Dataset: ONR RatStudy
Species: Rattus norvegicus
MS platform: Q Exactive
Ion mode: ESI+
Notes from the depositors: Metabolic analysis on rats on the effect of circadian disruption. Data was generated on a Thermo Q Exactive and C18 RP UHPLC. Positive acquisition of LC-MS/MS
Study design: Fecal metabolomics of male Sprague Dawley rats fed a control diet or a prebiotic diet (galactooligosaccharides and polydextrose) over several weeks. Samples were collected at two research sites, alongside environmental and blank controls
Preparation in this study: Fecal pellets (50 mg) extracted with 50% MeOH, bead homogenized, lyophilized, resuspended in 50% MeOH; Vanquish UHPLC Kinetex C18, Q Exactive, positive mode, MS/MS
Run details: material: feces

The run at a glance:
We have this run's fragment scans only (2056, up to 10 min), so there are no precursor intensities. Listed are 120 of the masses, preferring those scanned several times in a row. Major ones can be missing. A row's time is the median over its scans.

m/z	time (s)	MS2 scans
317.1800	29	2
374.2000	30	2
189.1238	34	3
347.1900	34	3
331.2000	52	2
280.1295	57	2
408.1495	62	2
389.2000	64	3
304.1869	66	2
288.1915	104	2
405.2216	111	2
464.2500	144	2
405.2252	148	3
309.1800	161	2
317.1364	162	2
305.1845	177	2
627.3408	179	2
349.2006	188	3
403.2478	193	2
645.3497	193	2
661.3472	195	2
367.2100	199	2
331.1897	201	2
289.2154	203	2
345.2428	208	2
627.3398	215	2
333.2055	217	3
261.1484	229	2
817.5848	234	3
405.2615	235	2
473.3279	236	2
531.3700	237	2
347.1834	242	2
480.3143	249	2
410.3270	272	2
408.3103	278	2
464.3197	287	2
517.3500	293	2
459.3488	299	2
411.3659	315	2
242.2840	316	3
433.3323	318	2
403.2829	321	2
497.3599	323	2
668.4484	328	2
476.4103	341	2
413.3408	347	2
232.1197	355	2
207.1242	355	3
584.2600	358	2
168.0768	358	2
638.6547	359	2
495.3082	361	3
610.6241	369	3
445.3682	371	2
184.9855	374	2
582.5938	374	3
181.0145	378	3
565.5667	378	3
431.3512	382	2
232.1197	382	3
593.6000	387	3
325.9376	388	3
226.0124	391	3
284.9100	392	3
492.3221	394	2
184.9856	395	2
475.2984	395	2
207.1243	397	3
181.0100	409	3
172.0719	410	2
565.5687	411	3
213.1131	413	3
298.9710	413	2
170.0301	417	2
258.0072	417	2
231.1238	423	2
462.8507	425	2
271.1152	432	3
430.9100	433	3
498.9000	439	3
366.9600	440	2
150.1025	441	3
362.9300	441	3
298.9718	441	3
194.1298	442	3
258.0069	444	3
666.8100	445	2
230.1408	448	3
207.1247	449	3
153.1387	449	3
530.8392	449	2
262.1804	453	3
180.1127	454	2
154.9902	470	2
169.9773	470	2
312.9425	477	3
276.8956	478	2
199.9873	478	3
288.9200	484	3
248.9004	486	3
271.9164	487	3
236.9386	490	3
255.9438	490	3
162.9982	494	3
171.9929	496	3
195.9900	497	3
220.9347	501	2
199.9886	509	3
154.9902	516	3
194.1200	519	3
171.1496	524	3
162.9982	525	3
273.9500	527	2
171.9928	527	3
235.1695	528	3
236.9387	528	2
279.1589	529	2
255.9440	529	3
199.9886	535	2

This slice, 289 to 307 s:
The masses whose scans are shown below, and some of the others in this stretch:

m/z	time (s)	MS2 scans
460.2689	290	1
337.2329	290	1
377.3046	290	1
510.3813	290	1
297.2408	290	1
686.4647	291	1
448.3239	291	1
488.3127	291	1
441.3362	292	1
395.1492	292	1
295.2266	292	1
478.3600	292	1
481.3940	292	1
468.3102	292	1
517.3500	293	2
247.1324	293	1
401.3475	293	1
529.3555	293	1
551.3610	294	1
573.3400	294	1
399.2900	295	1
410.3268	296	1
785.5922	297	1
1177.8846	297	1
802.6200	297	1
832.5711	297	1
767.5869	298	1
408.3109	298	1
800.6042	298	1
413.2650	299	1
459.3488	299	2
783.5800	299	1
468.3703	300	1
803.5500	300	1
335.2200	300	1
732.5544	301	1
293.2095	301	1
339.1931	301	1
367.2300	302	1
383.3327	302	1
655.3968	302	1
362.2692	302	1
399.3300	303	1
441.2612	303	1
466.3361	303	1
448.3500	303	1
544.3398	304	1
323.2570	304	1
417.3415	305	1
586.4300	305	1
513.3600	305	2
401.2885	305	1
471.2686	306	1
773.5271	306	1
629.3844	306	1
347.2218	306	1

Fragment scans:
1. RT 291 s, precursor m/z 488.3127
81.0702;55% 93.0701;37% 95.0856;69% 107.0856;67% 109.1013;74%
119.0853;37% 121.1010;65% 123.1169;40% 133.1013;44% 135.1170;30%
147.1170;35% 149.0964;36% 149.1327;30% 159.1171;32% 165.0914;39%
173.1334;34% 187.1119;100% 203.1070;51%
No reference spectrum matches. Formula candidates: C25H47NO6P+ 0.35. By mass alone: 173.1334 C13H17+, 159.1171 C12H15+, 149.1327 C11H17+, 149.0964 C10H13O+, 147.1170 C11H15+, 135.1170 C10H15+, 133.1013 C10H13+, 123.1169 C9H15+, 121.1010 C9H13+, 119.0853 C9H11+, 109.1013 C8H13+, 107.0856 C8H11+, 95.0856 C7H11+, 93.0701 C7H9+, 81.0702 C6H9+.

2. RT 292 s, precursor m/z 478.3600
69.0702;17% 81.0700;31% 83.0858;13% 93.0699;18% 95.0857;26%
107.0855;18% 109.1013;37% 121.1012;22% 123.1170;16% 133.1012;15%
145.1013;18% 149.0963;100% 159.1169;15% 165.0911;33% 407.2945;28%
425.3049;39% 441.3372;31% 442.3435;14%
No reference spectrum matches. No formula scored well. By mass alone: 159.1169 C12H15+, 145.1013 C11H13+, 133.1012 C10H13+, 123.1170 C9H15+, 121.1012 C9H13+, 109.1013 C8H13+, 107.0855 C8H11+, 95.0857 C7H11+, 93.0699 C7H9+, 83.0858 C6H11+, 81.0700 C6H9+, 69.0702 C5H9+.

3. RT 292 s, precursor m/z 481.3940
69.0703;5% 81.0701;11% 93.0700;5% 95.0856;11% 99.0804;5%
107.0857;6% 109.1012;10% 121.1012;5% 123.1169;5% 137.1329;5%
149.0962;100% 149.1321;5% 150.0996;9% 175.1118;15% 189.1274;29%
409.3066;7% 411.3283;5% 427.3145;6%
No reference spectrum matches. No formula scored well. By mass alone: 123.1169 C9H15+, 109.1012 C8H13+, 107.0857 C8H11+, 95.0856 C7H11+, 93.0700 C7H9+, 81.0701 C6H9+, 69.0703 C5H9+.

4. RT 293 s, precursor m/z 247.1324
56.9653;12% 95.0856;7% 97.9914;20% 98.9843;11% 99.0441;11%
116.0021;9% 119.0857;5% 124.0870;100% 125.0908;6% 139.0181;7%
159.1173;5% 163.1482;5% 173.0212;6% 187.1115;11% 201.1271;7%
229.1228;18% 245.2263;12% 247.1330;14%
The ion is C15H19O3+. This scan alone may not settle the call.

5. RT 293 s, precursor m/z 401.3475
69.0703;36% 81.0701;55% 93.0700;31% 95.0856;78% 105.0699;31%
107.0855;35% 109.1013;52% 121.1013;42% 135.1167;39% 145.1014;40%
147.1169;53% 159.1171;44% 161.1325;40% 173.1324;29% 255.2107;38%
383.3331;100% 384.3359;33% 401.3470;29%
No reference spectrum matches. No formula scored well. By mass alone: 173.1324 C13H17+, 161.1325 C12H17+, 159.1171 C12H15+, 147.1169 C11H15+, 145.1014 C11H13+, 135.1167 C10H15+, 121.1013 C9H13+, 109.1013 C8H13+, 107.0855 C8H11+, 105.0699 C8H9+, 95.0856 C7H11+, 93.0700 C7H9+, 81.0701 C6H9+, 69.0703 C5H9+.

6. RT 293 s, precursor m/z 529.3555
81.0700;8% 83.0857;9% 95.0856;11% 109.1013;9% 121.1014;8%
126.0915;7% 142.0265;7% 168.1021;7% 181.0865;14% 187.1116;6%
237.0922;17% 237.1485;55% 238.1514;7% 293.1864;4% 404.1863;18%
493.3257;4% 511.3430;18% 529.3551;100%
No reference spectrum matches. No formula scored well. Neutral losses: H2O to 511.3430. By mass alone: 121.1014 C9H13+, 109.1013 C8H13+, 95.0856 C7H11+, 83.0857 C6H11+, 81.0700 C6H9+.

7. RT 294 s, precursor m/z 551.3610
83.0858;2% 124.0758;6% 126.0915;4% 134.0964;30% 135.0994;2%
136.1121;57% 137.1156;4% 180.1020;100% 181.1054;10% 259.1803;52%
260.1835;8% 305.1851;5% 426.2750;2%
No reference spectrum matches. No formula scored well. By mass alone: 136.1121 C9H14N+, 134.0964 C9H12N+.

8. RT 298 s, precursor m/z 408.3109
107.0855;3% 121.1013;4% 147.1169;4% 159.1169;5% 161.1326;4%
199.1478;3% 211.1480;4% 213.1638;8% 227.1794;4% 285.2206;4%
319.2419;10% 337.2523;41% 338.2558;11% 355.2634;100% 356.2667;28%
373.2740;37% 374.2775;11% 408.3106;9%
The ion is C24H42NO4+. Estimated probability 1.00.
Assigned peaks:
  159.1169 C12H15+
  213.1638 C16H21+
  319.2419 C24H31+
  337.2523 C24H33O+
  355.2634 C24H35O2+ loss of 2 H2O + NH3
  373.2740 C24H37O3+ loss of H2O + NH3
  408.3106 precursor

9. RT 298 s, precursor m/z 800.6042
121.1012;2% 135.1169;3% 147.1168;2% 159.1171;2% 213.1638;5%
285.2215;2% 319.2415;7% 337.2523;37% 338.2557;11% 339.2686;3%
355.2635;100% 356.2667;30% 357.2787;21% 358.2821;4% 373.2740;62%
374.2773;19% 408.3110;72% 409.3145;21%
Tentative composition C48H82NO8+. This ion alone may not settle the call. Estimated probability 0.79.
Assigned peaks:
  213.1638 C16H21+
  319.2415 C24H31+
  337.2523 C24H33O+
  355.2635 C24H35O2+
  357.2787 C24H37O2+
  373.2740 C24H37O3+
  408.3110 C24H42NO4+

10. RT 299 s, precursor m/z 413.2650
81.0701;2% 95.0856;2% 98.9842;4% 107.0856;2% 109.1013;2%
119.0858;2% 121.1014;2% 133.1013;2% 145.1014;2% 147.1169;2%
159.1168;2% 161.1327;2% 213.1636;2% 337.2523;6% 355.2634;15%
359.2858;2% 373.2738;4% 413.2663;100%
C24H38NaO4+; most likely C24H38O4 as [M+Na]+. No structure assigned. Estimated probability 0.97.
Structure candidates for C24H38O4 [M+Na]+, most likely first:
  0.21 Apocholic acid, CC(CCC(=O)O)C1CCC2=C3CCC4CC(O)CCC4(C)C3CC(O)C21C
  0.19 3a,7k-chenodeoxy-cholic-acid, CC(CCC(=O)O)C1CCC2C3C(=O)CC4CC(O)CCC4(C)C3CCC12C
  0.06 6beta-Hydroxy-3-oxo-5beta-cholan-24-oic Acid, CC(CCC(=O)O)C1CCC2C3CC(O)C4CC(=O)CCC4(C)C3CCC12C
  0.06 3beta-Hydroxy-11-oxo-5beta-cholan-24-oic Acid, CC(CCC(=O)O)C1CCC2C3CCC4CC(O)CCC4(C)C3C(=O)CC12C
  0.48 other
Assigned peaks:
  81.0701 C6H9+
  95.0856 C7H11+
  107.0856 C8H11+
  109.1013 C8H13+
  119.0858 C9H11+
  121.1014 C9H13+
  133.1013 C10H13+
  145.1014 C11H13+
  147.1169 C11H15+
  159.1168 C12H15+
  161.1327 C12H17+
  213.1636 C16H21+
  355.2634 C24H35O2+
  413.2663 precursor

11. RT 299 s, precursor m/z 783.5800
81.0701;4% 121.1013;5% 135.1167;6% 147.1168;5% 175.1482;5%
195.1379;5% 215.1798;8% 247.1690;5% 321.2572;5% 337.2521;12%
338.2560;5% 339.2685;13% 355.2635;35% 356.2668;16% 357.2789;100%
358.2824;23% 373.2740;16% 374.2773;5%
Tentatively CC(CCC(=O)O)C1CCC2C3C(O)CC4CC(OC(=O)CCC(C)C5CCC6C7C(O)CC8CC(O)CCC8(C)C7CC(O)C56C)CCC4(C)C3CCC12C or a related isomer (C48H78O8, [M+H]+). Estimated probability 0.51.
Structure candidates for C48H78O8 [M+H]+, most likely first:
  0.38 CC(CCC(=O)O)C1CCC2C3C(O)CC4CC(OC(=O)CCC(C)C5CCC6C7C(O)CC8CC(O)CCC8(C)C7CC(O)C56C)CCC4(C)C3CCC12C
  0.10 CC(CCC(=O)OC1CCC2(C)C(C1)CC(O)C1C2CC(O)C2(C)C(C(C)CCC(=O)O)CCC12)C1CCC2C3CCC4CC(O)CCC4(C)C3CC(O)C12C
  0.07 CC(CCC(=O)OC1CCC2(C)C(C1)CC(O)C1C2CC(O)C2(C)C(C(C)CCC(=O)O)CCC12)C1CCC2C3C(O)CC4CC(O)CCC4(C)C3CCC12C
  0.45 other
Assigned peaks:
  81.0701 C6H9+
  121.1013 C9H13+
  135.1167 C10H15+
  147.1168 C11H15+
  175.1482 C13H19+
  195.1379 C12H19O2+
  215.1798 C16H23+
  247.1690 C16H23O2+
  321.2572 C24H33+
  337.2521 C24H33O+
  339.2685 C24H35O+
  355.2635 C24H35O2+
  357.2789 C24H37O2+
  373.2740 C24H37O3+

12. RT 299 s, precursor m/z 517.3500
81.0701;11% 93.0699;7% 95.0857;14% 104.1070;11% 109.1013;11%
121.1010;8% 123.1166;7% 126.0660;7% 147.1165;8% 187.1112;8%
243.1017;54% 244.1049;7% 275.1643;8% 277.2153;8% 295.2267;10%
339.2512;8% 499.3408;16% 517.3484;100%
Tentative composition C29H50NaO6+. Estimated probability 0.59.
Assigned peaks:
  81.0701 C6H9+
  93.0699 C7H9+
  95.0857 C7H11+
  109.1013 C8H13+
  121.1010 C9H13+
  123.1166 C9H15+
  147.1165 C11H15+
  187.1112 C13H15O+
  243.1017 C15H15O3+
  275.1643 C17H23O3+
  295.2267 C18H31O3+
  499.3408 C29H48NaO5+ loss of H2O
  517.3484 precursor

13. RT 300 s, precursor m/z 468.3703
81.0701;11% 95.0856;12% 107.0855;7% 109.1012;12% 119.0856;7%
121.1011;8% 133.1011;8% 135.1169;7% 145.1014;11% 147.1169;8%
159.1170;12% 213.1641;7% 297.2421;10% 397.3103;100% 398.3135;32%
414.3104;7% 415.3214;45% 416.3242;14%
Likely trihydroxycholestanoic acid, CC(CCCC(C)C1CCC2C3C(O)CC4CC(O)CCC4(C)C3CC(O)C12C)C(=O)O (C27H46O5, [M+NH4]+). Estimated probability 0.77. Class: Steroids and steroid derivatives.
Structure candidates for C27H46O5 [M+NH4]+, most likely first:
  0.77 trihydroxycholestanoic acid, CC(CCCC(C)C1CCC2C3C(O)CC4CC(O)CCC4(C)C3CC(O)C12C)C(=O)O
  0.03 CC(CCCC(C)C1CC(O)C2C3C(O)CC4CC(O)CCC4(C)C3CCC12C)C(=O)O
  0.20 other
Assigned peaks:
  81.0701 C6H9+
  95.0856 C7H11+
  107.0855 C8H11+
  109.1012 C8H13+
  119.0856 C9H11+
  121.1011 C9H13+
  133.1011 C10H13+
  135.1169 C10H15+
  145.1014 C11H13+
  147.1169 C11H15+
  159.1170 C12H15+
  213.1641 C16H21+
  297.2421 C18H33O3+
  397.3103 C27H41O2+
  415.3214 C27H43O3+ loss of 2 H2O + NH3

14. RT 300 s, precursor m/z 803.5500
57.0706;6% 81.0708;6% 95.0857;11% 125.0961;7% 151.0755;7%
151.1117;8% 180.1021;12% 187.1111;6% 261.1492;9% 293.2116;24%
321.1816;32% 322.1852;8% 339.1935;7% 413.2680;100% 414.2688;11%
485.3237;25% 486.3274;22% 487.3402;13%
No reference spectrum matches. No formula scored well. By mass alone: 95.0857 C7H11+, 81.0708 C6H9+, 57.0706 C4H9+.

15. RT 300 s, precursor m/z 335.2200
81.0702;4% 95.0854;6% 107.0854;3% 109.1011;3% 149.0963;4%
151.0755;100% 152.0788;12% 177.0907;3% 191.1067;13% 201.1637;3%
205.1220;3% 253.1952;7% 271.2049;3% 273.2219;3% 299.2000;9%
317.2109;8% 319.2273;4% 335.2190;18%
Tentatively 7'-Carboxy-gamma-chromanol, Cc1c(O)cc2c(c1C)OC(C)(CCCC(C)CCC(=O)O)CC2 (C20H30O4, [M+H]+). Estimated probability 0.53. Class: Benzopyrans.
Structure candidates for C20H30O4 [M+H]+, most likely first:
  0.53 7'-Carboxy-gamma-chromanol, Cc1c(O)cc2c(c1C)OC(C)(CCCC(C)CCC(=O)O)CC2
  0.03 CC(=O)C(C)CCCC(C)(O)CCC1=C(C)C(=O)C(C)=C(C)C1=O
  0.44 other
Assigned peaks:
  81.0702 C6H9+
  95.0854 C7H11+
  149.0963 C10H13O+
  151.0755 C9H11O2+
  191.1067 C12H15O2+
  253.1952 C19H25+
  299.2000 C20H27O2+ loss of 2 H2O
  317.2109 C20H29O3+ loss of H2O
  335.2190 precursor

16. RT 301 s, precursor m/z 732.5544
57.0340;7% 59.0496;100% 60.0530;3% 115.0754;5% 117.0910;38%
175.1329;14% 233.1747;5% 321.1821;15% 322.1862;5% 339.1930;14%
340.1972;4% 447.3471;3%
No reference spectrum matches. Formula candidates: C40H79NO8P+ 0.84. Top candidate: [M+H]+ of C40H78NO8P. Under C40H79NO8P+: assigned ions: 339.1930 C15H32O6P+, 321.1821 C15H30O5P+, 233.1747 C12H25O4+, 175.1329 C9H19O3+, 117.0910 C6H13O2+, 115.0754 C6H11O2+, 59.0496 C3H7O+, 57.0340 C3H5O+.

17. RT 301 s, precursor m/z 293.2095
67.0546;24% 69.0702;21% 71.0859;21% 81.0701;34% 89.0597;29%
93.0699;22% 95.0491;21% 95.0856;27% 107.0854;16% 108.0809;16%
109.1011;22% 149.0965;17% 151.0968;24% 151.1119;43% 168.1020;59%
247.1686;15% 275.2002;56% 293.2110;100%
The ion is C18H29O3+. Estimated probability 1.00.
Assigned peaks:
  67.0546 C5H7+
  69.0702 C5H9+
  71.0859 C5H11+
  81.0701 C6H9+
  93.0699 C7H9+
  95.0491 C6H7O+
  95.0856 C7H11+
  107.0854 C8H11+
  109.1011 C8H13+
  149.0965 C10H13O+
  151.1119 C10H15O+
  247.1686 C16H23O2+ loss of C2H6O
  275.2002 C18H27O2+ loss of H2O
  293.2110 precursor

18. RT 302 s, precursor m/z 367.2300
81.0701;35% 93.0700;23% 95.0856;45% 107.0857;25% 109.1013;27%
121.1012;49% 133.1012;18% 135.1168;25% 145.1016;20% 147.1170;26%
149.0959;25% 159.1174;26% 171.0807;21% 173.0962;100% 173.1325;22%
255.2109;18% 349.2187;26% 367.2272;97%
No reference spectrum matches. Formula candidates: C21H35O3S+ 0.58. Under C21H35O3S+: fragment formulas: 349.2187 C21H33O2S+, 255.2109 C19H27+, 173.1325 C13H17+, 173.0962 C12H13O+, 171.0807 C12H11O+, 159.1174 C12H15+, 149.0959 C10H13O+, 147.1170 C11H15+, 145.1016 C11H13+, 135.1168 C10H15+, 133.1012 C10H13+, 121.1012 C9H13+, 109.1013 C8H13+, 107.0857 C8H11+, 95.0856 C7H11+, 93.0700 C7H9+, 81.0701 C6H9+. Neutral losses: H2O to 349.2187.

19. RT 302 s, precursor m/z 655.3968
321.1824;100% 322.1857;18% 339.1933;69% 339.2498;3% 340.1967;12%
Tentative composition C40H56NaO6+. Estimated probability 0.75.
Assigned peaks:
  321.1824 C20H26NaO2+
  339.1933 C20H28NaO3+

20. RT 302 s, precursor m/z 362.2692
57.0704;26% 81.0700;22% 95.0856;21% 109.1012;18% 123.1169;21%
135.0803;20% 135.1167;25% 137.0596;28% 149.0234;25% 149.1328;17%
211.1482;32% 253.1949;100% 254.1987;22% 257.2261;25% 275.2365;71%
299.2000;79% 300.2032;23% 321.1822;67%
Tentative composition C22H36NO3+. Estimated probability 0.59.
Structure candidates for C22H32O3 [M+NH4]+, most likely first:
  0.11 7beta-ethoxycallitirisic acid, CCOC1CC2C(C)(C(=O)O)CCCC2(C)c2ccc(C(C)C)cc21
  0.89 other
Assigned peaks:
  57.0704 C4H9+
  81.0700 C6H9+
  95.0856 C7H11+
  109.1012 C8H13+
  123.1169 C9H15+
  135.0803 C9H11O+
  135.1167 C10H15+
  137.0596 C8H9O2+
  149.0234 C8H5O3+
  149.1328 C11H17+
  253.1949 C19H25+
  257.2261 C19H29+
  275.2365 C19H31O+ loss of C3H5NO2
  299.2000 C20H27O2+

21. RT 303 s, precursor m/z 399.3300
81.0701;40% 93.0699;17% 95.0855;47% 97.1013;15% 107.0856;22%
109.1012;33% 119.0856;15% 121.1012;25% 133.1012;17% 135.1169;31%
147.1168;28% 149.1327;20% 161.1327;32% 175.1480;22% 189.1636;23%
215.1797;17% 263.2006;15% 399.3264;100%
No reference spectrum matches. No formula scored well. By mass alone: 161.1327 C12H17+, 149.1327 C11H17+, 147.1168 C11H15+, 135.1169 C10H15+, 133.1012 C10H13+, 121.1012 C9H13+, 119.0856 C9H11+, 109.1012 C8H13+, 107.0856 C8H11+, 97.1013 C7H13+, 95.0855 C7H11+, 93.0699 C7H9+, 81.0701 C6H9+.

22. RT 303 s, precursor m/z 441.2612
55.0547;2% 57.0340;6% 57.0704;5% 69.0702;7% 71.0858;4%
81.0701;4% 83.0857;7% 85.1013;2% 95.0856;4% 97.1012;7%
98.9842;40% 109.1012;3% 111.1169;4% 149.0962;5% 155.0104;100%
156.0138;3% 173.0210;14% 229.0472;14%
Tentatively the lipid LPG O-14:1 (C20H41O8P, [M+H]+). Estimated probability 0.63.
Assigned peaks:
  57.0340 C3H5O+
  57.0704 C4H9+
  69.0702 C5H9+
  81.0701 C6H9+
  83.0857 C6H11+
  95.0856 C7H11+
  97.1012 C7H13+
  98.9842 H4O4P+
  149.0962 C10H13O+
  155.0104 C3H8O5P+
  173.0210 C3H10O6P+
  229.0472 C6H14O7P+

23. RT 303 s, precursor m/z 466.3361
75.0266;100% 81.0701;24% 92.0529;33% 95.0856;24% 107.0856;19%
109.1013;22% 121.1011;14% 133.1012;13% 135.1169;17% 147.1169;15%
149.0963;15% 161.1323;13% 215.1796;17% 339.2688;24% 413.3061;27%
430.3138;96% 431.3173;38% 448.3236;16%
C27H48NO3S+; most likely C27H47NO3S as [M+H]+. No structure assigned. Estimated probability 0.83. Class: Steroids and steroid derivatives.
Structure candidates for C27H47NO3S [M+H]+, most likely first:
  0.16 CSCCNC(=O)CCC(C)C1CCC2C3CCC4CC(O)CCC4(C)C3CC(O)C12C
  0.11 CSCCNC(=O)CCC(C)C1CCC2C3C(O)CC4CC(O)CCC4(C)C3CCC12C
  0.03 CSCCNC(=O)CCC(C)C1CCC2C3CC(O)C4CC(O)CCC4(C)C3CCC12C (in silico)
  0.70 other
Assigned peaks:
  75.0266 C3H7S+
  81.0701 C6H9+
  92.0529 C3H10NS+
  95.0856 C7H11+
  107.0856 C8H11+
  109.1013 C8H13+
  121.1011 C9H13+
  133.1012 C10H13+
  135.1169 C10H15+
  147.1169 C11H15+
  149.0963 C10H13O+
  161.1323 C12H17+
  215.1796 C16H23+
  339.2688 C24H35O+
  430.3138 C27H44NOS+ loss of 2 H2O
  448.3236 C27H46NO2S+ loss of H2O

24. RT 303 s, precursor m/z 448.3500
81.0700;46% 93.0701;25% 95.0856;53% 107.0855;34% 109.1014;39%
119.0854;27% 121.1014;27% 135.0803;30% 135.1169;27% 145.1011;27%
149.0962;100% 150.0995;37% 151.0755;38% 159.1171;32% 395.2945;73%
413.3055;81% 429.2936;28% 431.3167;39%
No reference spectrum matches. No formula scored well. By mass alone: 159.1171 C12H15+, 145.1011 C11H13+, 135.1169 C10H15+, 121.1014 C9H13+, 119.0854 C9H11+, 109.1014 C8H13+, 107.0855 C8H11+, 95.0856 C7H11+, 93.0701 C7H9+, 81.0700 C6H9+.

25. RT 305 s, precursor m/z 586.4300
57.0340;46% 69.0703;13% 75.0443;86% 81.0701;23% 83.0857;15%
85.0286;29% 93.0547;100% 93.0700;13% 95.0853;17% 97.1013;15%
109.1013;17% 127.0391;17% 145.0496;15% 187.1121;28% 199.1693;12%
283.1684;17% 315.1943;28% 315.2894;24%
Tentative composition C32H60NO8+. This ion alone may not settle the call. Estimated probability 0.63.
Assigned peaks:
  57.0340 C3H5O+
  69.0703 C5H9+
  75.0443 C3H7O2+
  81.0701 C6H9+
  83.0857 C6H11+
  85.0286 C4H5O2+
  93.0547 C3H9O3+
  93.0700 C7H9+
  95.0853 C7H11+
  97.1013 C7H13+
  109.1013 C8H13+
  127.0391 C6H7O3+
  145.0496 C6H9O4+
  187.1121 C13H15O+
  199.1693 C12H23O2+
  283.1684 C19H23O2+
  315.1943 C20H27O3+
  315.2894 C19H39O3+

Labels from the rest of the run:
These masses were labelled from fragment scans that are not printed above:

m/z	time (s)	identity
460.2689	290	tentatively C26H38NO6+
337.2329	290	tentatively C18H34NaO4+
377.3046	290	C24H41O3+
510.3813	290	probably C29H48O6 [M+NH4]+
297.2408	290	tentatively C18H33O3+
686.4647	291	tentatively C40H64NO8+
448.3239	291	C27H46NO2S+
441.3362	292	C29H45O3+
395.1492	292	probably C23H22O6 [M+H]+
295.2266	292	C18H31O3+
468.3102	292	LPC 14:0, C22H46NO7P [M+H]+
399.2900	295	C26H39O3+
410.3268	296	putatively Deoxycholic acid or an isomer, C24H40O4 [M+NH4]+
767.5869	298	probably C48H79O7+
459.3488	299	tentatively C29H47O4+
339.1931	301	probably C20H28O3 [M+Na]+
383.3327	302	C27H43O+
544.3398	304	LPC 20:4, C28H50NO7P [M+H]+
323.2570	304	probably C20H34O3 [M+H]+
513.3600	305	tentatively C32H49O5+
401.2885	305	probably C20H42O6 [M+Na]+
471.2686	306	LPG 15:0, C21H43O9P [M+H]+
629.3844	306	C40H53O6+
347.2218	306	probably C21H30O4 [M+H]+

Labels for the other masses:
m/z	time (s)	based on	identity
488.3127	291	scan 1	unassigned
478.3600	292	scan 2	unassigned
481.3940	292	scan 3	unassigned
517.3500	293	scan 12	tentatively C29H50NaO6+
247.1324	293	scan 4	probably C15H19O3+
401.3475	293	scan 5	unassigned
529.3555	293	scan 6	unassigned
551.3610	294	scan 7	unassigned
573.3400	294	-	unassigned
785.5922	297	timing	probably [2M+H]+ of the molecule that gives 410.3268 (putatively Deoxycholic acid or an isomer)
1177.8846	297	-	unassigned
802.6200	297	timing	probably [2M+NH4]+ of the molecule that gives 410.3268 (putatively Deoxycholic acid or an isomer)
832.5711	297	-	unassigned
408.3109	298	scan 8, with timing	probably [M+NH4]+ of the molecule that gives 413.2650 (C24H38O4)
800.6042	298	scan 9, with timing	probably [M+NH4]+ of the molecule that gives 783.5800 (C48H78O8)
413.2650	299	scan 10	probably C24H38O4 [M+Na]+
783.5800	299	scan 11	tentatively CC(CCC(=O)O)C1CCC2C3C(O)CC4CC(OC(=O)CCC(C)C5CCC6C7C(O)CC8CC(O)CCC8(C)C7CC(O)C56C)CCC4(C)C3CCC12C or an isomer, C48H78O8 [M+H]+
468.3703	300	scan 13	likely trihydroxycholestanoic acid, C27H46O5 [M+NH4]+
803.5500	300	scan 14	unassigned
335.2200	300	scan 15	tentatively 7'-Carboxy-gamma-chromanol, C20H30O4 [M+H]+
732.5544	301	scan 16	unassigned
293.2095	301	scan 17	C18H29O3+
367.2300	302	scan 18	unassigned
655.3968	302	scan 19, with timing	probably [2M+Na]+ of the molecule that gives 339.1931 (C20H28O3)
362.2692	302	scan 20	tentatively C22H36NO3+
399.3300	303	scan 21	unassigned
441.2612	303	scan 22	tentatively LPG O-14:1, C20H41O8P [M+H]+
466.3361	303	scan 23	probably C27H47NO3S [M+H]+
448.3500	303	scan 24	unassigned
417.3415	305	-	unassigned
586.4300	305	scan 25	tentatively C32H60NO8+
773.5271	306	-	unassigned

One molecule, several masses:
- At 296 s, 3 masses probably come from one molecule, putatively Deoxycholic acid or an isomer (C24H40O4): 410.3268 [M+NH4]+, 785.5922 [2M+H]+ and 802.6200 [2M+NH4]+.
- At 299 s, 2 masses probably come from one molecule, C24H38O4: 413.2650 [M+Na]+ and 408.3109 [M+NH4]+.
- At 299 s, 2 masses probably come from one molecule, tentatively CC(CCC(=O)O)C1CCC2C3C(O)CC4CC(OC(=O)CCC(C)C5CCC6C7C(O)CC8CC(O)CCC8(C)C7CC(O)C56C)CCC4(C)C3CCC12C or an isomer (C48H78O8): 783.5800 [M+H]+ and 800.6042 [M+NH4]+.
- At 301 s, 2 masses probably come from one molecule, C20H28O3: 339.1931 [M+Na]+ and 655.3968 [2M+Na]+.